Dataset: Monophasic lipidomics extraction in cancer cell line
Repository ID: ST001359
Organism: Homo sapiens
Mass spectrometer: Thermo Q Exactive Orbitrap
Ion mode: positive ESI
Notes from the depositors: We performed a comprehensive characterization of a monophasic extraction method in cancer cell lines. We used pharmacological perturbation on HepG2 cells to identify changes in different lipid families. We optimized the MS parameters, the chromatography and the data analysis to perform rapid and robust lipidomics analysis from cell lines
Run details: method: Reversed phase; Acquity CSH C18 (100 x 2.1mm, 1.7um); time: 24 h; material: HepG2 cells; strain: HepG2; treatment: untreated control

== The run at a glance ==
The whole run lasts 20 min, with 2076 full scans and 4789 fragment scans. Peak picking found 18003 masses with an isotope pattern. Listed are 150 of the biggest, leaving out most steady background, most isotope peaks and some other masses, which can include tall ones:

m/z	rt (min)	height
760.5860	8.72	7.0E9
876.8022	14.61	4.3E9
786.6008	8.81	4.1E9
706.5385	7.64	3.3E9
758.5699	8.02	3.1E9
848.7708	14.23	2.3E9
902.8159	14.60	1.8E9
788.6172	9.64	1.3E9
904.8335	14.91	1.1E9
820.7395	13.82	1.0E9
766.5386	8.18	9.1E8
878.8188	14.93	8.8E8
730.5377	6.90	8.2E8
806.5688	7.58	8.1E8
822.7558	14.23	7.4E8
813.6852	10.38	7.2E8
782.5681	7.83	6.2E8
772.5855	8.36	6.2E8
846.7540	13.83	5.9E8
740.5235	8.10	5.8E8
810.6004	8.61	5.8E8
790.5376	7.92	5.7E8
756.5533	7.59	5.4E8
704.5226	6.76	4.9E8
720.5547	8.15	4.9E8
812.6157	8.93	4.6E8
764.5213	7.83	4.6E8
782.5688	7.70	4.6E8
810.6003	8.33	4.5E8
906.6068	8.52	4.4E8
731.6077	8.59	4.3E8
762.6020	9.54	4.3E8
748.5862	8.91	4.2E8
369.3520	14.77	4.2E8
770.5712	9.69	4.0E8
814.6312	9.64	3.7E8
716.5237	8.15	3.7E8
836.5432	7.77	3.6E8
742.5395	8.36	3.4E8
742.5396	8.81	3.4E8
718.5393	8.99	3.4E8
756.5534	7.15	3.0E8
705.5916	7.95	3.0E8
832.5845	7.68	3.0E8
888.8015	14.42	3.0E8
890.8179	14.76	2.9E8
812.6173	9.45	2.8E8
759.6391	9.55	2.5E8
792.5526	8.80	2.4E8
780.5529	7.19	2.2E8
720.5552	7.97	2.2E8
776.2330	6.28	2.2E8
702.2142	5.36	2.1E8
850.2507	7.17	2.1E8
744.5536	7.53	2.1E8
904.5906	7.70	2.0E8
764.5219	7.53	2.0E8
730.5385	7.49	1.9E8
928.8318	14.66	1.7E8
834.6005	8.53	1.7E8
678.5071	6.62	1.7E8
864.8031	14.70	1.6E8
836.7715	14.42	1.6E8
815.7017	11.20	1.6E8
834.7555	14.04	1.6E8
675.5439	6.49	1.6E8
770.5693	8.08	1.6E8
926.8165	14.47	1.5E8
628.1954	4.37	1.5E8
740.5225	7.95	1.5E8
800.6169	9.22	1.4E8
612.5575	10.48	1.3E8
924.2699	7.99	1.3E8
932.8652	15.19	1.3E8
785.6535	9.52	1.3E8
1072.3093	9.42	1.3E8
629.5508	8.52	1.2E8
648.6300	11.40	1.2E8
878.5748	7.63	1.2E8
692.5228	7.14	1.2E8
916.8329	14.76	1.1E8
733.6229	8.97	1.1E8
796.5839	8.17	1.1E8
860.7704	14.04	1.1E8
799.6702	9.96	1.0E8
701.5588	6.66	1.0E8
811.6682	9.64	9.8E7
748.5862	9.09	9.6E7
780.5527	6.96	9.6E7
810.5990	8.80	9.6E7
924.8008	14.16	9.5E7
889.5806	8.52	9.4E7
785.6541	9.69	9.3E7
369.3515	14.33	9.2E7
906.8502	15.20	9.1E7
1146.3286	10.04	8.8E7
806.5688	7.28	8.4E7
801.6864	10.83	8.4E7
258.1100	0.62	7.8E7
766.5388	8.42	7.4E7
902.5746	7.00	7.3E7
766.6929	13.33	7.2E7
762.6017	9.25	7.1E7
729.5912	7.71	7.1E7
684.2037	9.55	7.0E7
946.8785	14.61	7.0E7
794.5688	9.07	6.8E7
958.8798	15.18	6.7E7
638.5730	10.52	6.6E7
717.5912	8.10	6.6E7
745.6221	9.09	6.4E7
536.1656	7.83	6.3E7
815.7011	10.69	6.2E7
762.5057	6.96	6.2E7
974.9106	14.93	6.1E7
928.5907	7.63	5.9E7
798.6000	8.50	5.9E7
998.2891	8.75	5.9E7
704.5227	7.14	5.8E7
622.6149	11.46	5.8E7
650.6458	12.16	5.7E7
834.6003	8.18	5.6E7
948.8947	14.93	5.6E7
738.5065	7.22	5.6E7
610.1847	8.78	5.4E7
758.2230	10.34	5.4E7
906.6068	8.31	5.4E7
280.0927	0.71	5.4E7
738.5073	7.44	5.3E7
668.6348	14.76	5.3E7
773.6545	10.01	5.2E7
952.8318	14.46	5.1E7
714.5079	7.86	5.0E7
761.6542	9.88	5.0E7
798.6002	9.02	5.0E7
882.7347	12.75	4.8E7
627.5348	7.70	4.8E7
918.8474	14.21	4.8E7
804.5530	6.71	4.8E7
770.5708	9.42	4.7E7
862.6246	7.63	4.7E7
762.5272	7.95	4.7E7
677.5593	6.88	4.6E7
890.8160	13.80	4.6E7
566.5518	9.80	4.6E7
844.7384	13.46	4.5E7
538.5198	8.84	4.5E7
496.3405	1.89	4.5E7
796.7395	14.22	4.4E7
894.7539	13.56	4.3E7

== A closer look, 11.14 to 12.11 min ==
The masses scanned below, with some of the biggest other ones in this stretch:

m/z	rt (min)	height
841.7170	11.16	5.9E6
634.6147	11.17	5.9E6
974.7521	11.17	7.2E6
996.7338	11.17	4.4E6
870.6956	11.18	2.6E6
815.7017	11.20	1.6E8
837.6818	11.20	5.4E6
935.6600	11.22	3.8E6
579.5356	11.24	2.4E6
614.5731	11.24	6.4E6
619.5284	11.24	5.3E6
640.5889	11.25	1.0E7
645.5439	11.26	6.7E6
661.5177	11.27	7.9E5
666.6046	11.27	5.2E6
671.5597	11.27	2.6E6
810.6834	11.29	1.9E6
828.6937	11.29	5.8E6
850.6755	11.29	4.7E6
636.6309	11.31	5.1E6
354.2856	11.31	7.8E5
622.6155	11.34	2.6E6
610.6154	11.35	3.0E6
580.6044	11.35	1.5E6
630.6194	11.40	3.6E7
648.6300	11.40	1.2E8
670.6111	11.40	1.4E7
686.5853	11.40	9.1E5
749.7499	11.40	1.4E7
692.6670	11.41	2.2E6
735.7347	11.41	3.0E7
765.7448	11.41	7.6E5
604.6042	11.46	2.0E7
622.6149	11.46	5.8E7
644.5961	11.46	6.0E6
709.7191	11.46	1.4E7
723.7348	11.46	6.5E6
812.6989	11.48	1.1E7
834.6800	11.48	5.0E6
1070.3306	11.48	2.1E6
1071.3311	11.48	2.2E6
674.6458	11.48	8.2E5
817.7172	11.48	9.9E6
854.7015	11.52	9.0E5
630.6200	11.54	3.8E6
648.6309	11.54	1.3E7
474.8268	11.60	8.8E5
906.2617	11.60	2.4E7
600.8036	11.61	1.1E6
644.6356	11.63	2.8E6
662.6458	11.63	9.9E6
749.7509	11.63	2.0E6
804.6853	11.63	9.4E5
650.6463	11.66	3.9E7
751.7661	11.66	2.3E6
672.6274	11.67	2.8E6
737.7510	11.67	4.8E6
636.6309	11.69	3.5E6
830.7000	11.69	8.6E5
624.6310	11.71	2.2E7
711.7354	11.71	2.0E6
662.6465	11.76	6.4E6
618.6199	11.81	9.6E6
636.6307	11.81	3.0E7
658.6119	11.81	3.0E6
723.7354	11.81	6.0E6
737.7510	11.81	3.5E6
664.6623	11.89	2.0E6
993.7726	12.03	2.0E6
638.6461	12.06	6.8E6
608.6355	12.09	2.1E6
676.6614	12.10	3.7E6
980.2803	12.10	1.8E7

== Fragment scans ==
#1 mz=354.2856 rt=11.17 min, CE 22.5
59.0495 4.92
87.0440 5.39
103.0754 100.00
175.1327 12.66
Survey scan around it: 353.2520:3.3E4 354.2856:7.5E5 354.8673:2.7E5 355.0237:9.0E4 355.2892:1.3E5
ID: Likely formula C17H36O6 ([M+NH4]+, ion C17H40NO6+). Likely class: Organooxygen compounds.
Candidates for C17H36O6 [M+NH4]+, with the chance of each: CCCCOCCOCCOCOCCOCCOCCCC, p=24%; other, p=76%
Peak assignments: m/z 59.0495 C3H7O+; m/z 87.0440 C4H7O2+; m/z 103.0754 C5H11O2+; m/z 175.1327 C9H19O3+

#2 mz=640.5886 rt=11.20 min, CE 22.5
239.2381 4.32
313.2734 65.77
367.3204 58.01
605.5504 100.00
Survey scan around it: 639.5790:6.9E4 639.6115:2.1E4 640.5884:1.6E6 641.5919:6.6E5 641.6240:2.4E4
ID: Lipid: DG 16:0_20:1 (C39H74O5, [M+NH4]+). Chain lengths come from the fragments; sn-positions and double-bond positions are open.
Peak assignments: m/z 239.2381 C16H31O+; m/z 313.2734 C19H37O3+; m/z 367.3204 C23H43O3+; m/z 605.5504 C39H73O4+

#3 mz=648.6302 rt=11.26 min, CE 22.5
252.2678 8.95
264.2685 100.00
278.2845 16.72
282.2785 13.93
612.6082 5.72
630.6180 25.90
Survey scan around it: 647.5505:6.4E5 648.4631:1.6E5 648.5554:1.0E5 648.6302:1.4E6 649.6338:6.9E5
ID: Lipid: Cer 18:1;O2/24:1 (C42H81NO3, [M+H]+).
Peak assignments: m/z 252.2678 C17H34N+; m/z 264.2685 C18H34N+; m/z 278.2845 C19H36N+; m/z 282.2785 C18H36NO+; m/z 612.6082 C42H78NO+; m/z 630.6180 C42H80NO2+

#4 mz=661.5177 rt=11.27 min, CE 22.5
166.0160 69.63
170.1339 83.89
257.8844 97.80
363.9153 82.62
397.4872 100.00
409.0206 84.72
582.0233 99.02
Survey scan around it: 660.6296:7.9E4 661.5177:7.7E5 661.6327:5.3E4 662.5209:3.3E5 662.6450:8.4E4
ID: Elutes with scan 2, and together they fit one molecule, C39H74O5, as [M+NH4]+ there and [M+K]+ here. The ion is then C39H74KO5+.

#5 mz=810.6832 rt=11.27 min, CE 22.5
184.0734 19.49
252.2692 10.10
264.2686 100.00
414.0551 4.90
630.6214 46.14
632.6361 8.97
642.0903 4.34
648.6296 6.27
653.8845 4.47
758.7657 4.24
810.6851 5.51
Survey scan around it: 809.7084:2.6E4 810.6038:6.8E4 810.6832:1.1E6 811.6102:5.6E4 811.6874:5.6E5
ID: Level 3: HexCer 18:1;O2/24:1 | C48H91NO8 | [M+H]+. Double-bond positions are not determined.
Peak assignments: m/z 252.2692 C17H34N+; m/z 264.2686 C18H34N+; m/z 630.6214 C42H80NO2+; m/z 632.6361 C42H82NO2+; m/z 648.6296 C42H82NO3+; m/z 810.6851 C48H92NO8+ (precursor)

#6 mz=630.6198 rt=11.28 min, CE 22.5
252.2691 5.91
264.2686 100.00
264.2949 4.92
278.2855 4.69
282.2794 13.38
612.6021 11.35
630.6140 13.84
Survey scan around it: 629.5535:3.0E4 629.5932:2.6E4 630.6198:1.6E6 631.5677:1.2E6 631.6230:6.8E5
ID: Appears at about the same time as scan 3, and the two masses fit one molecule, C42H81NO3, as [M+H]+ there and [M+H-H2O]+ here. That would make the ion C42H80NO2+.
Peak assignments: m/z 252.2691 C17H34N+; m/z 264.2686 C18H34N+; m/z 278.2855 C19H36N+; m/z 282.2794 C18H36NO+; m/z 630.6140 C42H80NO2+ (precursor)

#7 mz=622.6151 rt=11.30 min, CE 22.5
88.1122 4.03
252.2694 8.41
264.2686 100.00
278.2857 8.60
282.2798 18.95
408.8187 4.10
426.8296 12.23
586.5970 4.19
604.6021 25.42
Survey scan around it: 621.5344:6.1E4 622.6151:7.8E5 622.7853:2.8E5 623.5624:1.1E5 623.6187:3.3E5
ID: [M+H]+ of Cer 18:1;O2/22:0, C40H79NO3 (rule-based lipid annotation).
Peak assignments: m/z 88.1122 C5H14N+; m/z 252.2694 C17H34N+; m/z 264.2686 C18H34N+; m/z 278.2857 C19H36N+; m/z 282.2798 C18H36NO+; m/z 604.6021 C40H78NO2+

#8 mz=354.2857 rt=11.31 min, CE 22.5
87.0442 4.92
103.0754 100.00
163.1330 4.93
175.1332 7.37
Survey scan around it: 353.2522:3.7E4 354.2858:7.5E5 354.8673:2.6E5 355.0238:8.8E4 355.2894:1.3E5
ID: Likely formula C17H36O6 ([M+NH4]+, ion C17H40NO6+). Likely class: Organooxygen compounds.
Candidates for C17H36O6 [M+NH4]+, with the chance of each: CCCCOCCOCCOCOCCOCCOCCCC, p=24%; other, p=76%
Peak assignments: m/z 87.0442 C4H7O2+; m/z 103.0754 C5H11O2+; m/z 163.1330 C8H19O3+; m/z 175.1332 C9H19O3+

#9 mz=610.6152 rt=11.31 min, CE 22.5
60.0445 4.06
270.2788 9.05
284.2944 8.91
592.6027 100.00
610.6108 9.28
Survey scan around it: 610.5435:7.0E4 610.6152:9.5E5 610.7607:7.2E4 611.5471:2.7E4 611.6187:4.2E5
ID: Likely formula C39H79NO3 ([M+H]+, ion C39H80NO3+). Likely class: Sphingolipids.
Peak assignments: m/z 60.0445 C2H6NO+; m/z 270.2788 C17H36NO+; m/z 284.2944 C18H38NO+; m/z 592.6027 C39H78NO2+; m/z 610.6108 C39H80NO3+ (precursor)

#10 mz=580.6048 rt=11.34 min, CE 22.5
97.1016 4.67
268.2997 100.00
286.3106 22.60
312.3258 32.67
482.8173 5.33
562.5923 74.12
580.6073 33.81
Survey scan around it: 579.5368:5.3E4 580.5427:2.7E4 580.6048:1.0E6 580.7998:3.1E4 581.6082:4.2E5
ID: Likely formula C38H77NO2 ([M+H]+, ion C38H78NO2+).
Candidates for C38H77NO2 [M+H]+, with the chance of each: N-[(2S,3R)-3-hydroxyoctadecan-2-yl]icosanamide, CCCCCCCCCCCCCCCCCCCC(=O)NC(C)C(O)CCCCCCCCCCCCCCC, p=29%; N-(1-hydroxyoctadecan-2-yl)icosanamide, CCCCCCCCCCCCCCCCCCCC(=O)NC(CO)CCCCCCCCCCCCCCCC, p=10%; other, p=61%
Peak assignments: m/z 97.1016 C7H13+; m/z 268.2997 C18H38N+; m/z 286.3106 C18H40NO+; m/z 312.3258 C20H42NO+; m/z 562.5923 C38H76NO+; m/z 580.6073 C38H78NO2+ (precursor)

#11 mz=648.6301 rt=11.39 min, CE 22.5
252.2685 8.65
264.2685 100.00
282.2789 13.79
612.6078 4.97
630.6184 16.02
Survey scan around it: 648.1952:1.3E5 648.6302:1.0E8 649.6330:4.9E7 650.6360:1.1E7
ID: Cer 18:1;O2/24:1, C42H81NO3, [M+H]+; ceramide by its class-specific fragments. Double-bond positions are not determined.
Peak assignments: m/z 252.2685 C17H34N+; m/z 264.2685 C18H34N+; m/z 282.2789 C18H36NO+; m/z 612.6078 C42H78NO+; m/z 630.6184 C42H80NO2+

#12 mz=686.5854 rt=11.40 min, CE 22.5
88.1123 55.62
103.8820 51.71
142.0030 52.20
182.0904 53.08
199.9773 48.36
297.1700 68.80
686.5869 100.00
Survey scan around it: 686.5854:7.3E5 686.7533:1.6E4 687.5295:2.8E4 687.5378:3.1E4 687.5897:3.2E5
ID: Comes out with scan 3, and the two masses fit one molecule, C42H81NO3, as [M+H]+ there and [M+K]+ here. [M+K]+ of Cer 42:2;O2, C42H81NO3. Another ion of the same compound would help confirm this.
Peak assignments: m/z 88.1123 C5H14N+; m/z 686.5869 C42H81KNO3+ (precursor)

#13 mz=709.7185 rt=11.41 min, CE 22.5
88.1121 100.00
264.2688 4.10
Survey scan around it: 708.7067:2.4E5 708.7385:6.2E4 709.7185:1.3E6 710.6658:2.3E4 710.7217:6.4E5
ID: Small ions: 88.1121 C5H14N+. Candidate ion formulas, none certain: C45H93N2O3+, score 0.34. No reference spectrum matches.

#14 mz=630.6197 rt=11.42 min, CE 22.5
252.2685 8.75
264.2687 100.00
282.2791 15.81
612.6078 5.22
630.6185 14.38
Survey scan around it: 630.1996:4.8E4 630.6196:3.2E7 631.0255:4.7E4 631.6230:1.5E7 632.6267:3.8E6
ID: Comes out with scan 3, and the two masses fit one molecule, C42H81NO3, as [M+H]+ there and [M+H-H2O]+ here. That would make the ion C42H80NO2+.
Peak assignments: m/z 252.2685 C17H34N+; m/z 264.2687 C18H34N+; m/z 282.2791 C18H36NO+; m/z 612.6078 C42H78NO+; m/z 630.6185 C42H80NO2+ (precursor)

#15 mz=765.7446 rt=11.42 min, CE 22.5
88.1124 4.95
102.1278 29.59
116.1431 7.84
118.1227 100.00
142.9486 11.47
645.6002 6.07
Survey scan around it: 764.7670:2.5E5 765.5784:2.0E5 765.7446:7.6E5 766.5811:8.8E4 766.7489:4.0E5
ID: Small ions: 118.1227 C6H16NO+, 116.1431 C7H18N+, 102.1278 C6H16N+. No formula scored well. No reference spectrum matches.

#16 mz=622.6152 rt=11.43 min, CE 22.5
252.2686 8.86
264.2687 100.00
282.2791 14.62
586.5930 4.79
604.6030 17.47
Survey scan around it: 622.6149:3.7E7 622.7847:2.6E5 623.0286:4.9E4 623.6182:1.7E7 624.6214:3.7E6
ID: Cer 18:1;O2/22:0, C40H79NO3, [M+H]+; ceramide by its class-specific fragments.
Peak assignments: m/z 252.2686 C17H34N+; m/z 264.2687 C18H34N+; m/z 282.2791 C18H36NO+; m/z 586.5930 C40H76NO+; m/z 604.6030 C40H78NO2+

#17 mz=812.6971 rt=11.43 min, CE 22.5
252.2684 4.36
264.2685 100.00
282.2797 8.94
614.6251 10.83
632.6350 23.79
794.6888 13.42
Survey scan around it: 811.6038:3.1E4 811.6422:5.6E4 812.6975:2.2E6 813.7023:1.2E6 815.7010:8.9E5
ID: [M+H]+ of HexCer 18:1;O2/24:0, C48H93NO8 (rule-based lipid annotation).
Peak assignments: m/z 252.2684 C17H34N+; m/z 264.2685 C18H34N+; m/z 282.2797 C18H36NO+; m/z 614.6251 C42H80NO+; m/z 632.6350 C42H82NO2+; m/z 794.6888 C48H92NO7+

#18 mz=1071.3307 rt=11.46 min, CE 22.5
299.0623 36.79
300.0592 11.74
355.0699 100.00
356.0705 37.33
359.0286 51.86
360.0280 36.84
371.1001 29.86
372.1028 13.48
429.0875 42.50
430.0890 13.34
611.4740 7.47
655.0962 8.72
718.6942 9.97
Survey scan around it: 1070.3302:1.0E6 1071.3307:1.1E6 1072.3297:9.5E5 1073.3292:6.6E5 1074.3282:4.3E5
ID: Reads as siloxane background ion.

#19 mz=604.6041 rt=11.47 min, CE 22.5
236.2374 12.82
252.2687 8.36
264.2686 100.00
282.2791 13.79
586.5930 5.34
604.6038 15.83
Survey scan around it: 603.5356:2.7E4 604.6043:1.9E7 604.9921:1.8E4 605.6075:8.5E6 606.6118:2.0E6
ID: Elutes with scan 16, and the two masses fit one molecule, C40H79NO3, as [M+H]+ there and [M+H-H2O]+ here. That would make the ion C40H78NO2+.
Peak assignments: m/z 236.2374 C16H30N+; m/z 252.2687 C17H34N+; m/z 264.2686 C18H34N+; m/z 282.2791 C18H36NO+; m/z 586.5930 C40H76NO+; m/z 604.6038 C40H78NO2+ (precursor)

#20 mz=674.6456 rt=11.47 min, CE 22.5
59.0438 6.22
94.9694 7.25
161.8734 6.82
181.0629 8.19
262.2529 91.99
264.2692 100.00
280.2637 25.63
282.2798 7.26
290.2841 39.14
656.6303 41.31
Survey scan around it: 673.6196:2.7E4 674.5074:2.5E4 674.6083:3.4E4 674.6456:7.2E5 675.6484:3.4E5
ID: Level 3: Cer 44:3;O2 | C44H83NO3 | [M+H]+.
Peak assignments: m/z 262.2529 C18H32N+; m/z 264.2692 C18H34N+; m/z 280.2637 C18H34NO+; m/z 282.2798 C18H36NO+; m/z 290.2841 C20H36N+; m/z 656.6303 C44H82NO2+

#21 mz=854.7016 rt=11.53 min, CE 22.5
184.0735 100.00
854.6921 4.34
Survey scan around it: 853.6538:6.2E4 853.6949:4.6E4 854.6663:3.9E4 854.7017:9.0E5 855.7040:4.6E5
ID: Level 3: PC O-42:3 | C50H96NO7P | [M+H]+. Sum composition; the individual chains are not resolved.
Peak assignments: m/z 184.0735 C5H15NO4P+; m/z 854.6921 C50H97NO7P+ (precursor)

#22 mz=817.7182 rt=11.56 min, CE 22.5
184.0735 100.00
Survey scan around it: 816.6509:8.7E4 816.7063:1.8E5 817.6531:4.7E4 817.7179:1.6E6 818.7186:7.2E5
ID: Fragments are those of a sphingomyelin. Mass fits SM 42:0;O2, C47H97N2O6P, as [M+H]+. Only the total of carbons and double bonds is known.
Peak assignments: m/z 184.0735 C5H15NO4P+

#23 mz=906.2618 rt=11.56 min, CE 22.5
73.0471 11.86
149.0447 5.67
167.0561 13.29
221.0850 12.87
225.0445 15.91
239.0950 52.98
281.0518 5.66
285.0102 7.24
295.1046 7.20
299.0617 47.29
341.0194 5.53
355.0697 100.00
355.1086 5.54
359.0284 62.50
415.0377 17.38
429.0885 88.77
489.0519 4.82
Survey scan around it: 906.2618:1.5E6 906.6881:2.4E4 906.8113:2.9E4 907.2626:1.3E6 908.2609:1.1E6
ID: Reads as siloxane background ion.

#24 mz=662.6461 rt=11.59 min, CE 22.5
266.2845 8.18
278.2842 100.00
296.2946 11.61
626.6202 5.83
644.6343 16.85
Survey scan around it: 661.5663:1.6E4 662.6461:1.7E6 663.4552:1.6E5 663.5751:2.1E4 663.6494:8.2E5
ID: A weak lead: Cer 43:2;O2, C43H83NO3, [M+H]+.
Peak assignments: m/z 266.2845 C18H36N+; m/z 278.2842 C19H36N+; m/z 296.2946 C19H38NO+; m/z 626.6202 C43H80NO+; m/z 644.6343 C43H82NO2+

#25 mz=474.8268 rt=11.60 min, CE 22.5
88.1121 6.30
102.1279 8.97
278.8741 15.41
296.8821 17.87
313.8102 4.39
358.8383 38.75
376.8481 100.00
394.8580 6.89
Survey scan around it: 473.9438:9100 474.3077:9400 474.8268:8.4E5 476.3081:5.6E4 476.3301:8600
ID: Reads as inorganic or metal-containing ion.

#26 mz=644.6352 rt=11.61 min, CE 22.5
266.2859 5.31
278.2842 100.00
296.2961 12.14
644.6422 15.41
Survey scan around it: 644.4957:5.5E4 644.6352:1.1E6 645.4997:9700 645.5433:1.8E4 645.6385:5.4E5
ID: Appears at about the same time as scan 24, and together they fit one molecule, C43H83NO3, as [M+H]+ there and [M+H-H2O]+ here. The ion is then C43H82NO2+.
Peak assignments: m/z 266.2859 C18H36N+; m/z 278.2842 C19H36N+; m/z 296.2961 C19H38NO+

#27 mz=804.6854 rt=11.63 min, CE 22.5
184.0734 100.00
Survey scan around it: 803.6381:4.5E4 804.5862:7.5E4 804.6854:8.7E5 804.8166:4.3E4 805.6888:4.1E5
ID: [M+H]+ of PC O-38:0, C46H94NO7P (rule-based lipid annotation). Sum composition; the individual chains are not resolved.
Peak assignments: m/z 184.0734 C5H15NO4P+

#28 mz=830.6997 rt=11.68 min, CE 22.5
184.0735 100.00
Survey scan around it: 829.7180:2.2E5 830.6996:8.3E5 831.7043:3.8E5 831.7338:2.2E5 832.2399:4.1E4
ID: ether phosphatidylcholine; PC O-40:1; C48H96NO7P; [M+H]+.
Peak assignments: m/z 184.0735 C5H15NO4P+

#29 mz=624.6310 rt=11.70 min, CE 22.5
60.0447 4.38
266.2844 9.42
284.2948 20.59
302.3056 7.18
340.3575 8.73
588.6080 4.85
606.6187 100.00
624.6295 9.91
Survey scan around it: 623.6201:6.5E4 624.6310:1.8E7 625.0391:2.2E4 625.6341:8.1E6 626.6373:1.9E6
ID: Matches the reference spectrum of Cer 40:0;O2: C40H81NO3, ion [M+H]+. Only the total of carbons and double bonds is known. Compound class: ceramide.
Peak assignments: m/z 266.2844 C18H36N+; m/z 284.2948 C18H38NO+; m/z 302.3056 C18H40NO2+; m/z 340.3575 C22H46NO+; m/z 588.6080 C40H78NO+; m/z 606.6187 C40H80NO2+; m/z 624.6295 C40H82NO3+ (precursor)

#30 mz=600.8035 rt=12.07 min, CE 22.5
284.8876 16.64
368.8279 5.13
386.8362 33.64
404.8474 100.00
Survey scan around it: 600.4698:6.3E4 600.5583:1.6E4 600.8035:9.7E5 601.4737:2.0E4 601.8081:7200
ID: Reads as inorganic or metal-containing ion.

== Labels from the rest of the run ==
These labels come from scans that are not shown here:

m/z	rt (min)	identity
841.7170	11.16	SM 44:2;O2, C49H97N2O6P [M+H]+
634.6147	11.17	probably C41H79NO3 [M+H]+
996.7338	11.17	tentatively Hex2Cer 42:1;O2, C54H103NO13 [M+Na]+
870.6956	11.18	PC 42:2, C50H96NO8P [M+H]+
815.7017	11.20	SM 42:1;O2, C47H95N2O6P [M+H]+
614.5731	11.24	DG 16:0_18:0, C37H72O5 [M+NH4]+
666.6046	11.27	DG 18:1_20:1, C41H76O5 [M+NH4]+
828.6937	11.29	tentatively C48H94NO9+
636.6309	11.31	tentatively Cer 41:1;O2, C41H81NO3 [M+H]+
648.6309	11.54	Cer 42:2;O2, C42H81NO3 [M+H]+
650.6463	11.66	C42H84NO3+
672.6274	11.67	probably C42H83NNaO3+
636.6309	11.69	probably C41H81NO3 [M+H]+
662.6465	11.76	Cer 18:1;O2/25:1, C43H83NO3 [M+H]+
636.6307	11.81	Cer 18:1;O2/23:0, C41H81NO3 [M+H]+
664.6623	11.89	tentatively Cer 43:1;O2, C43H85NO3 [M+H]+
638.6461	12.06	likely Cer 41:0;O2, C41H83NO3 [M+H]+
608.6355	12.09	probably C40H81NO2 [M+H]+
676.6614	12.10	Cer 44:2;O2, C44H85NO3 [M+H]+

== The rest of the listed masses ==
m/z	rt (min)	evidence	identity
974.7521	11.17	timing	probably [M+H]+ of the molecule that gives 996.7338 (tentatively Hex2Cer 42:1;O2)
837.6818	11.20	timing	probably [M+Na]+ of the molecule that gives 815.7017 (SM 42:1;O2)
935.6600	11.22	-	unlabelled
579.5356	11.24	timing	probably [M+H-H2O]+ of the molecule that gives 614.5731 (DG 16:0_18:0)
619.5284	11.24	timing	probably [M+Na]+ of the molecule that gives 614.5731 (DG 16:0_18:0)
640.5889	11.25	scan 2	DG 16:0_20:1, C39H74O5 [M+NH4]+
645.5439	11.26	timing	probably [M+Na]+ of the molecule that gives 640.5889 (DG 16:0_20:1)
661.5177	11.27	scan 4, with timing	probably [M+K]+ of the molecule that gives 640.5889 (DG 16:0_20:1)
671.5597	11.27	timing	probably [M+Na]+ of the molecule that gives 666.6046 (DG 18:1_20:1)
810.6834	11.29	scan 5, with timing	HexCer 18:1;O2/24:1, C48H91NO8 [M+H]+, though it may just be [M+H-H2O]+ of the molecule that gives 828.6937 (tentatively C48H93NO9)
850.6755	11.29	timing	probably [M+Na]+ of the molecule that gives 828.6937 (tentatively C48H93NO9)
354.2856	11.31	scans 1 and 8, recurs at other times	probably C17H36O6 [M+NH4]+ (perhaps background, or a peak's tail)
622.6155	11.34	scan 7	Cer 18:1;O2/22:0, C40H79NO3 [M+H]+
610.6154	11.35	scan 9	probably C39H79NO3 [M+H]+
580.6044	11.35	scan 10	probably C38H77NO2 [M+H]+
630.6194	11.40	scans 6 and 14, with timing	probably [M+H-H2O]+ of the molecule that gives 648.6300 (Cer 18:1;O2/24:1)
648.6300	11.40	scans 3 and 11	Cer 18:1;O2/24:1, C42H81NO3 [M+H]+
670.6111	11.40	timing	probably [M+Na]+ of the molecule that gives 648.6300 (Cer 18:1;O2/24:1)
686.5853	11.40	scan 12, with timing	probably [M+K]+ of the molecule that gives 648.6300 (Cer 18:1;O2/24:1)
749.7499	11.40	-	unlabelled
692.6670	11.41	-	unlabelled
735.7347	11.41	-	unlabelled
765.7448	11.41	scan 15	unlabelled
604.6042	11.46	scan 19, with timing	probably [M+H-H2O]+ of the molecule that gives 622.6149 (Cer 18:1;O2/22:0)
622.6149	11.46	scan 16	Cer 18:1;O2/22:0, C40H79NO3 [M+H]+
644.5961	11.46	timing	probably [M+Na]+ of the molecule that gives 622.6149 (Cer 18:1;O2/22:0)
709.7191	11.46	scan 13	unlabelled
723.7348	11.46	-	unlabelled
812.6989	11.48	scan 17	HexCer 18:1;O2/24:0, C48H93NO8 [M+H]+
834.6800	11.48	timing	probably [M+Na]+ of the molecule that gives 812.6989 (HexCer 18:1;O2/24:0)
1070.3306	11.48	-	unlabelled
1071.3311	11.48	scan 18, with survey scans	probably an isotope peak of 1070.3306
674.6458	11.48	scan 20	Cer 44:3;O2, C44H83NO3 [M+H]+
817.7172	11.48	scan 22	SM 42:0;O2, C47H97N2O6P [M+H]+
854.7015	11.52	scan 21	PC O-42:3, C50H96NO7P [M+H]+
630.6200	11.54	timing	probably [M+H-H2O]+ of the molecule that gives 648.6309 (Cer 42:2;O2)
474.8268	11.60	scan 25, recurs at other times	probably an inorganic or metal-containing ion (perhaps background, or a peak's tail)
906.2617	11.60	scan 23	probably a siloxane background ion
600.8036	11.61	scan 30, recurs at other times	probably an inorganic or metal-containing ion (perhaps background, or a peak's tail)
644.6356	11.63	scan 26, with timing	probably [M+H-H2O]+ of the molecule that gives 662.6458 (tentatively Cer 43:2;O2)
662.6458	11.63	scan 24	tentatively Cer 43:2;O2, C43H83NO3 [M+H]+
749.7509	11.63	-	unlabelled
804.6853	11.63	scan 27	PC O-38:0, C46H94NO7P [M+H]+
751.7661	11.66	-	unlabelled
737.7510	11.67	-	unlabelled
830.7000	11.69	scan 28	PC O-40:1, C48H96NO7P [M+H]+
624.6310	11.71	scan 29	putatively Cer 40:0;O2, C40H81NO3 [M+H]+
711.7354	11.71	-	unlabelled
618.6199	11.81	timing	probably [M+H-H2O]+ of the molecule that gives 636.6307 (Cer 18:1;O2/23:0)
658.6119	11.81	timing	probably [M+Na]+ of the molecule that gives 636.6307 (Cer 18:1;O2/23:0)
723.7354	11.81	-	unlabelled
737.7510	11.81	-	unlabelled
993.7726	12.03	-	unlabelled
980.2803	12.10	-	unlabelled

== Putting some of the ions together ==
- At 11.17 min, 2 masses probably come from one molecule, tentatively Hex2Cer 42:1;O2 (C54H103NO13): 996.7338 [M+Na]+ and 974.7521 [M+H]+.
- At 11.20 min, 2 masses probably come from one molecule, SM 42:1;O2 (C47H95N2O6P): 815.7017 [M+H]+ and 837.6818 [M+Na]+.
- At 11.24 min, 3 masses probably come from one molecule, DG 16:0_18:0 (C37H72O5): 614.5731 [M+NH4]+, 619.5284 [M+Na]+ and 579.5356 [M+H-H2O]+.
- At 11.25 min, 3 masses probably come from one molecule, DG 16:0_20:1 (C39H74O5): 640.5889 [M+NH4]+, 645.5439 [M+Na]+ and 661.5177 [M+K]+.
- At 11.27 min, 2 masses probably come from one molecule, DG 18:1_20:1 (C41H76O5): 666.6046 [M+NH4]+ and 671.5597 [M+Na]+.
- At 11.29 min, 2 masses probably come from one molecule, C48H93NO9: 828.6937 [M+H]+ and 850.6755 [M+Na]+.
- At 11.40 min, 4 masses probably come from one molecule, Cer 18:1;O2/24:1 (C42H81NO3): 648.6300 [M+H]+, 670.6111 [M+Na]+, 686.5853 [M+K]+ and 630.6194 [M+H-H2O]+.
- At 11.46 min, 3 masses probably come from one molecule, Cer 18:1;O2/22:0 (C40H79NO3): 622.6149 [M+H]+, 644.5961 [M+Na]+ and 604.6042 [M+H-H2O]+.
- At 11.48 min, 2 masses probably come from one molecule, HexCer 18:1;O2/24:0 (C48H93NO8): 812.6989 [M+H]+ and 834.6800 [M+Na]+.
- At 11.54 min, 2 masses probably come from one molecule, Cer 42:2;O2 (C42H81NO3): 648.6309 [M+H]+ and 630.6200 [M+H-H2O]+.
- At 11.63 min, 2 masses probably come from one molecule, tentatively Cer 43:2;O2 (C43H83NO3): 662.6458 [M+H]+ and 644.6356 [M+H-H2O]+.
- At 11.81 min, 3 masses probably come from one molecule, Cer 18:1;O2/23:0 (C41H81NO3): 636.6307 [M+H]+, 658.6119 [M+Na]+ and 618.6199 [M+H-H2O]+.